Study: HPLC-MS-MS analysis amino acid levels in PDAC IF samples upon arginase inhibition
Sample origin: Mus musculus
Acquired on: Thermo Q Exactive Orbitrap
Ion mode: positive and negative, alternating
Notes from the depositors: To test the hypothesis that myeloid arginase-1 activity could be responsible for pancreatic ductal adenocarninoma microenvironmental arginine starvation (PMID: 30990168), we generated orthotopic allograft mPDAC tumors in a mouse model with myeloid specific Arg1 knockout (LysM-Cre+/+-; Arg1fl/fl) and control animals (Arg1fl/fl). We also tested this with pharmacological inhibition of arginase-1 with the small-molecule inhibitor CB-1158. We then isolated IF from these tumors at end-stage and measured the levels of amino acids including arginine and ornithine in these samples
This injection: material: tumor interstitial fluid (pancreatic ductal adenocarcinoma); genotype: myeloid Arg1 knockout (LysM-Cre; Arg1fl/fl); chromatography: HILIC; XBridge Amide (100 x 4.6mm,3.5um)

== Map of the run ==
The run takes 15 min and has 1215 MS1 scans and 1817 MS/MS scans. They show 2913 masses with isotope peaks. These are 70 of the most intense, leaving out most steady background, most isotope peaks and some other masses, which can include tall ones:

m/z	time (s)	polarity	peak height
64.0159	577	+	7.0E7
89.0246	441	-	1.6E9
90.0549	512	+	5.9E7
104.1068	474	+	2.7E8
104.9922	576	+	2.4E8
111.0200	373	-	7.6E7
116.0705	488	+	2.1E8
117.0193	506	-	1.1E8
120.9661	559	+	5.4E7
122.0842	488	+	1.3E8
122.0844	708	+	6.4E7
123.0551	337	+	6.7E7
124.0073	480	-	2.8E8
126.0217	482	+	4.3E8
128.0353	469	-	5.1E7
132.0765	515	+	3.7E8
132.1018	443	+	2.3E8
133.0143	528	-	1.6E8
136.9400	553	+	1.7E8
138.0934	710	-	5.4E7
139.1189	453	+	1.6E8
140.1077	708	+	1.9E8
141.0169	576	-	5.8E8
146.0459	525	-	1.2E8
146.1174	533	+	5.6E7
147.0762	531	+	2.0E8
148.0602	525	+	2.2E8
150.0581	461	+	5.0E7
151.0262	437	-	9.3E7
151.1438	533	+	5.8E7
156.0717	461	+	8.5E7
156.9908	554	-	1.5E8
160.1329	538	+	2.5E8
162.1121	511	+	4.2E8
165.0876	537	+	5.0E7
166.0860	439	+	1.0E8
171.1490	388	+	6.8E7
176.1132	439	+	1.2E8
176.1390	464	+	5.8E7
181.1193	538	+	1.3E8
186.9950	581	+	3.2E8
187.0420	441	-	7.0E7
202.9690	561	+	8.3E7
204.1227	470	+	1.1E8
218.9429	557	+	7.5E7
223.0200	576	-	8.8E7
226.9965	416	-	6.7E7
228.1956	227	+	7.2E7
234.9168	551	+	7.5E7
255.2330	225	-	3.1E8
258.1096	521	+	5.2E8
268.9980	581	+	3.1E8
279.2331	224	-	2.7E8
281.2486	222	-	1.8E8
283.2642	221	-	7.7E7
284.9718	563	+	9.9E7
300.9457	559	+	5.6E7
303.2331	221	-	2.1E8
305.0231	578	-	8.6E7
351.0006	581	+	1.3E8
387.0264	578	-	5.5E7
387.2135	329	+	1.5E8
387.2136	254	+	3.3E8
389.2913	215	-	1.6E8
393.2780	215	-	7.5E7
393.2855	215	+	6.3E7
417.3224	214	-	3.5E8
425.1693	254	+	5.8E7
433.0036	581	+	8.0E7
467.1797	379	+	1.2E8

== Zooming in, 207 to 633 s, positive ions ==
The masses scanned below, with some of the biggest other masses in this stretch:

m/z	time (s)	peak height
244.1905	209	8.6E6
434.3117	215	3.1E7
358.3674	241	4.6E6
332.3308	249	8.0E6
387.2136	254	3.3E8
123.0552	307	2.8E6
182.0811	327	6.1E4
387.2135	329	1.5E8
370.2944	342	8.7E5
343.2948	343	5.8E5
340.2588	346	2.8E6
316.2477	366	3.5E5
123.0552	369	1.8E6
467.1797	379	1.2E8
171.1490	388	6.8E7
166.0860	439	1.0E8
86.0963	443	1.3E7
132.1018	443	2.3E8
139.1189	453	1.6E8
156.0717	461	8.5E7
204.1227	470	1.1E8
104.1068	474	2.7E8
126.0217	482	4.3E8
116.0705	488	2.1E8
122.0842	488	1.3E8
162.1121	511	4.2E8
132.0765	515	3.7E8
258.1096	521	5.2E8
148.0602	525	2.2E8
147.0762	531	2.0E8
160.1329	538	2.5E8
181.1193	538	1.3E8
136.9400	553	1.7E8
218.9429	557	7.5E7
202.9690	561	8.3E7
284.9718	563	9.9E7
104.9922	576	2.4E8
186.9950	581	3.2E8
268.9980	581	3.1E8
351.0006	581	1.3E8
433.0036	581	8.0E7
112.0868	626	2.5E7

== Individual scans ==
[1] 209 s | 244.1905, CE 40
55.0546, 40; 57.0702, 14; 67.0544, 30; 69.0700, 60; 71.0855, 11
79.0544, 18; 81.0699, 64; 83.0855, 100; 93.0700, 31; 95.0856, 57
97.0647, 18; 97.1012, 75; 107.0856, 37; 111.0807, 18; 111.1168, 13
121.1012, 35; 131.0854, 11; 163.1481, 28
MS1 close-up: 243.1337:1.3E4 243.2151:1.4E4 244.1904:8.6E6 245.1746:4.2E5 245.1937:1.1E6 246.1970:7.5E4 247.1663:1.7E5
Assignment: Composition C13H26NO3+; not identified further. Likely class: Fatty Acyls.
Peak formulas, by exact mass: m/z 55.0546 C4H7+ (loss of C9H19NO3); m/z 57.0702 C4H9+ (loss of C9H17NO3); m/z 67.0544 C5H7+ (loss of C8H19NO3); m/z 69.0700 C5H9+ (loss of C8H17NO3); m/z 71.0855 C5H11+ (loss of C8H15NO3); m/z 79.0544 C6H7+; m/z 81.0699 C6H9+ (loss of C7H17NO3); m/z 83.0855 C6H11+ (loss of C7H15NO3); m/z 93.0700 C7H9+; m/z 95.0856 C7H11+ (loss of C6H15NO3); m/z 97.0647 C6H9O+ (loss of C7H17NO2); m/z 97.1012 C7H13+ (loss of C6H13NO3); m/z 107.0856 C8H11+; m/z 111.0807 C7H11O+ (loss of C6H15NO2); m/z 111.1168 C8H15+ (loss of C5H11NO3); m/z 121.1012 C9H13+; m/z 131.0854 C10H11+; m/z 163.1481 C12H19+

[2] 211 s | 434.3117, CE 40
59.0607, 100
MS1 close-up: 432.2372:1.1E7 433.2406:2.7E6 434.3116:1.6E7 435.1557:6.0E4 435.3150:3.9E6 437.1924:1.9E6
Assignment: Composition C23H40N5O3+; not identified further. This ion alone may not settle the call.
Peak formulas, by exact mass: m/z 59.0607 C2H7N2+

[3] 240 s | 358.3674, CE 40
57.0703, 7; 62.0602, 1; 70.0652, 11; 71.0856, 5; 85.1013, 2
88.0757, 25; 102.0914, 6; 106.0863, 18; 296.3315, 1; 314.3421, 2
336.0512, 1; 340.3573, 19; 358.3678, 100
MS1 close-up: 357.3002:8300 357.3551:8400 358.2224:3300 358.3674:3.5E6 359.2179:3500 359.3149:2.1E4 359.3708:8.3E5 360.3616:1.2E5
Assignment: Composition C22H48NO2+; not identified further.
Peak formulas, by exact mass: m/z 57.0703 C4H9+; m/z 71.0856 C5H11+; m/z 85.1013 C6H13+; m/z 314.3421 C20H44NO+ (loss of C2H4O); m/z 340.3573 C22H46NO+ (loss of H2O); m/z 358.3678 precursor

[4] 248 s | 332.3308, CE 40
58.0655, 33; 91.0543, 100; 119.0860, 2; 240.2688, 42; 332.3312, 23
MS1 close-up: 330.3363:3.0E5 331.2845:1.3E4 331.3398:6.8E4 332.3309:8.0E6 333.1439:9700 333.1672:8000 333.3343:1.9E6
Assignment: Composition C23H42N+; not identified further. Likely class: Benzene and substituted derivatives.
Peak formulas, by exact mass: m/z 58.0655 C3H8N+; m/z 91.0543 C7H7+; m/z 240.2688 C16H34N+ (loss of C7H8); m/z 332.3312 precursor

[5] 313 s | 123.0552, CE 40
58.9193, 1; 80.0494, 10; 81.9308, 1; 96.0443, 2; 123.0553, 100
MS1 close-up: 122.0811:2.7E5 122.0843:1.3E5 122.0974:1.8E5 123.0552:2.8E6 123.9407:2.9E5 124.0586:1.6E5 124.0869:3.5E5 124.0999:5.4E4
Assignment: Likely formula C6H6N2O ([M+H]+, ion C6H7N2O+).
Chance of each structure for C6H6N2O [M+H]+: Nicotinamide, NC(=O)c1cccnc1 0.48; Isonicotinamide, NC(=O)c1ccncc1 0.38; none of these 0.14
Peak formulas, by exact mass: m/z 80.0494 C5H6N+ (loss of HNCO); m/z 96.0443 C5H6NO+ (loss of HCN); m/z 123.0553 precursor

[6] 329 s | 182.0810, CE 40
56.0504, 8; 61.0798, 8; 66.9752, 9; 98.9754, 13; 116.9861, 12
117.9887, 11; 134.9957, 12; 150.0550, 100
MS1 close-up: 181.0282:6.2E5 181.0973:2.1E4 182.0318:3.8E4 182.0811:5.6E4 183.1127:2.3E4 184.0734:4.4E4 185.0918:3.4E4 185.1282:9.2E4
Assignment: Likely formula C9H11NO3 ([M+H]+, ion C9H12NO3+). Likely class: Benzene and substituted derivatives.
Chance of each structure for C9H11NO3 [M+H]+: methyl 4-amino-2-methoxybenzoate, COC(=O)c1ccc(N)cc1OC 0.04; methyl 2-amino-6-methoxybenzoate, COC(=O)c1c(N)cccc1OC 0.03; methyl 2-amino-4-methoxybenzoate, COC(=O)c1ccc(OC)cc1N 0.03; none of these 0.90
Peak formulas, by exact mass: m/z 56.0504 C3H6N+ (loss of C6H6O3); m/z 150.0550 C8H8NO2+ (loss of CH4O)

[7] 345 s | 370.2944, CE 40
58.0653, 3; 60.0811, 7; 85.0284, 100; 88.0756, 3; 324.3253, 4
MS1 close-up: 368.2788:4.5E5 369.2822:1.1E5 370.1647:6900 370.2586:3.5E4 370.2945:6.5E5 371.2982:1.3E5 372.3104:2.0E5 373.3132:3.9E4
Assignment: Composition C21H40NO4+; not identified further. Likely class: Fatty Acyls.
Peak formulas, by exact mass: m/z 60.0811 C3H10N+; m/z 85.0284 C4H5O2+

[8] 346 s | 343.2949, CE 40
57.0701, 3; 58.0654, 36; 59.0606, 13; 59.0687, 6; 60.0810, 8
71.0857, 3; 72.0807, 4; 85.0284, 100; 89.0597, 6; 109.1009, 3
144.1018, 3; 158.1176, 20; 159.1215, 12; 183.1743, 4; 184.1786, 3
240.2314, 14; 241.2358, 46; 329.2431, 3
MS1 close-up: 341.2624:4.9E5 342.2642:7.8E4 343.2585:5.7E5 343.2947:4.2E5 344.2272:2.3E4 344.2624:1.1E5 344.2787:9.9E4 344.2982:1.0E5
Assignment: Composition C19H39N2O3+; not identified further.
Chance of each structure: CCCCCCCCCCCC(=O)NC(CC(=O)O)C[N+](C)(C)C as [M]+ (in silico) 0.15; Lauramidopropyl betaine, CCCCCCCCCCCC(=O)NCCC[N+](C)(C)CC(=O)[O-] as [M+H]+ 0.07; none of these 0.78
Peak formulas, by exact mass: m/z 58.0654 C3H8N+; m/z 59.0606 C2H7N2+; m/z 60.0810 C3H10N+; m/z 72.0807 C4H10N+; m/z 85.0284 C4H5O2+; m/z 158.1176 C8H16NO2+ (loss of C11H23NO); m/z 240.2314 C15H30NO+ (loss of C4H9NO2)

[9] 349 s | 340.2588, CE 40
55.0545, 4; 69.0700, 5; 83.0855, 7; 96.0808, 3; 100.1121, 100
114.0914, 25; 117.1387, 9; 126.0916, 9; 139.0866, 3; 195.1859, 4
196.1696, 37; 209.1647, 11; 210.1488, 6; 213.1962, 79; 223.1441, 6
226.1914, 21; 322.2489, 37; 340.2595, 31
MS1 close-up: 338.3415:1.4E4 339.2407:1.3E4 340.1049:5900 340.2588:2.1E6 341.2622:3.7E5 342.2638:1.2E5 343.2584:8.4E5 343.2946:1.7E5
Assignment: Composition C18H34N3O3+; not identified further.
Peak formulas, by exact mass: m/z 69.0700 C5H9+; m/z 83.0855 C6H11+; m/z 100.1121 C6H14N+; m/z 114.0914 C6H12NO+; m/z 117.1387 C6H17N2+; m/z 126.0916 C7H12NO+; m/z 196.1696 C12H22NO+ (loss of C6H12N2O2); m/z 209.1647 C12H21N2O+ (loss of C6H13NO2); m/z 210.1488 C12H20NO2+ (loss of C6H14N2O); m/z 213.1962 C12H25N2O+ (loss of C6H9NO2); m/z 223.1441 C12H19N2O2+ (loss of C6H15NO); m/z 226.1914 C12H24N3O+ (loss of C6H10O2); m/z 322.2489 C18H32N3O2+ (loss of H2O); m/z 340.2595 precursor

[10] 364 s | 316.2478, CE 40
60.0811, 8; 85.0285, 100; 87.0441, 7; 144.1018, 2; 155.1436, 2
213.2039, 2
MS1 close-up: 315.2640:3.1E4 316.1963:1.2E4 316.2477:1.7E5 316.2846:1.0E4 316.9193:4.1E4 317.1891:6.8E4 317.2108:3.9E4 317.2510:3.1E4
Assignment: Composition C17H34NO4+; not identified further. Likely class: Fatty Acyls.
Peak formulas, by exact mass: m/z 60.0811 C3H10N+; m/z 85.0285 C4H5O2+; m/z 87.0441 C4H7O2+

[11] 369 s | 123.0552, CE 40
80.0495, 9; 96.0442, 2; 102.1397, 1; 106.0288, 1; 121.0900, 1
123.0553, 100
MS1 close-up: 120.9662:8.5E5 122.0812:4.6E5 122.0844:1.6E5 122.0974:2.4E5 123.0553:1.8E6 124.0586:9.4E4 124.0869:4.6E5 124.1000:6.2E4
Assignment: [M+H]+ of C6H6N2O: Nicotinamide, NC(=O)c1cccnc1. Likely class: Pyridines and derivatives.
Chance of each structure for C6H6N2O [M+H]+: Nicotinamide, NC(=O)c1cccnc1 0.91; none of these 0.09
Peak formulas, by exact mass: m/z 80.0495 C5H6N+ (loss of HNCO); m/z 96.0442 C5H6NO+ (loss of HCN); m/z 106.0288 C6H4NO+ (loss of NH3); m/z 123.0553 precursor

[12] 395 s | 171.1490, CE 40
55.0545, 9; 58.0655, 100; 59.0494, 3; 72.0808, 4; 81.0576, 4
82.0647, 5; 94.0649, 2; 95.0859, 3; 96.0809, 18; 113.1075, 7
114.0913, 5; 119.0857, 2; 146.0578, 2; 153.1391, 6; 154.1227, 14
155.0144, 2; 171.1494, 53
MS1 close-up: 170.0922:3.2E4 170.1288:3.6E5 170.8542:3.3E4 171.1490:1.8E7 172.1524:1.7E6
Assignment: Likely formula C9H18N2O ([M+H]+, ion C9H19N2O+).
Chance of each structure for C9H18N2O [M+H]+: CC1(C)CC(=NO)CC(C)(C)N1 0.38; none of these 0.62
Peak formulas, by exact mass: m/z 55.0545 C4H7+ (loss of C5H12N2O); m/z 58.0655 C3H8N+ (loss of C6H11NO); m/z 82.0647 C5H8N+ (loss of C4H11NO); m/z 96.0809 C6H10N+ (loss of C3H9NO); m/z 113.1075 C6H13N2+ (loss of C3H6O); m/z 114.0913 C6H12NO+ (loss of C3H7N); m/z 153.1391 C9H17N2+ (loss of H2O); m/z 154.1227 C9H16NO+ (loss of NH3); m/z 171.1494 precursor

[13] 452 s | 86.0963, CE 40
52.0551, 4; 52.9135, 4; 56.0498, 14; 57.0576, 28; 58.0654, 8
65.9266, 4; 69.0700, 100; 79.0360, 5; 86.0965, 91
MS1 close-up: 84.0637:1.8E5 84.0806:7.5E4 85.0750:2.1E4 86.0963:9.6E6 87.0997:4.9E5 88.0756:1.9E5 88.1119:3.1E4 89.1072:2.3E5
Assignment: Likely formula C5H11N ([M+H]+, ion C5H12N+).
Peak formulas, by exact mass: m/z 56.0498 C3H6N+ (loss of C2H6); m/z 58.0654 C3H8N+ (loss of C2H4); m/z 69.0700 C5H9+ (loss of NH3); m/z 86.0965 precursor

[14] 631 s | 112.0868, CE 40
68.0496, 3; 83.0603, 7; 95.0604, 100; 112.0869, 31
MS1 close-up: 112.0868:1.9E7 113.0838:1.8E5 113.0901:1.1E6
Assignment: [M+H]+ of C5H9N3: Histamine, NCCc1c[nH]cn1. Likely class: Organonitrogen compounds.
Chance of each structure for C5H9N3 [M+H]+: Histamine, NCCc1c[nH]cn1 0.97; none of these 0.03
Peak formulas, by exact mass: m/z 83.0603 C4H7N2+ (loss of CH3N); m/z 95.0604 C5H7N2+ (loss of NH3); m/z 112.0869 precursor

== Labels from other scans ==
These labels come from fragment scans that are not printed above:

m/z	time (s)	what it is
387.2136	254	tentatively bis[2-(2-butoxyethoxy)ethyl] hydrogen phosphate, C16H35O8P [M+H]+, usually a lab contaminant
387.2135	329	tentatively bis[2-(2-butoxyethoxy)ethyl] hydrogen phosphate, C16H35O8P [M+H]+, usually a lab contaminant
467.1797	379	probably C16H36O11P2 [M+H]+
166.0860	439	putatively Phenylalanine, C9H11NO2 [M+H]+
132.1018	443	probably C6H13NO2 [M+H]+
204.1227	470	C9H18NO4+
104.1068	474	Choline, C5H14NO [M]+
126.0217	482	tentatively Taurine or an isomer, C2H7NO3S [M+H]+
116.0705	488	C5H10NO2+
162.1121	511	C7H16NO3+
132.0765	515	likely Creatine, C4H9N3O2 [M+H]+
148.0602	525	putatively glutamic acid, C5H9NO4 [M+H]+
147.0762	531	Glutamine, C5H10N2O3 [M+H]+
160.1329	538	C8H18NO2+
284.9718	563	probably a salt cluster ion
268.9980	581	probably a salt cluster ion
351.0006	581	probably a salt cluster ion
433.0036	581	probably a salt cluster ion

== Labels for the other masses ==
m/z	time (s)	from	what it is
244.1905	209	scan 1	C13H26NO3+
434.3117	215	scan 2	probably C23H40N5O3+
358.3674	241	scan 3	C22H48NO2+
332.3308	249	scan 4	C23H42N+
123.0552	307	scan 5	probably C6H6N2O [M+H]+
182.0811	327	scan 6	probably C9H11NO3 [M+H]+
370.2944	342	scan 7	C21H40NO4+
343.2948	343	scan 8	C19H39N2O3+
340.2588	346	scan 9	C18H34N3O3+
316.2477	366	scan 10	C17H34NO4+
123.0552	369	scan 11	Nicotinamide, C6H6N2O [M+H]+
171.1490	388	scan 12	probably C9H18N2O [M+H]+
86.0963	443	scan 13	probably C5H11N [M+H]+
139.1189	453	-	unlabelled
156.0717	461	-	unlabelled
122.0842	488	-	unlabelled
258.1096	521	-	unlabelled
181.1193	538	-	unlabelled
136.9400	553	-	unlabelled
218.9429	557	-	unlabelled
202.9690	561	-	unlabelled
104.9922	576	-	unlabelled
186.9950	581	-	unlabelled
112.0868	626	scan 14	Histamine, C5H9N3 [M+H]+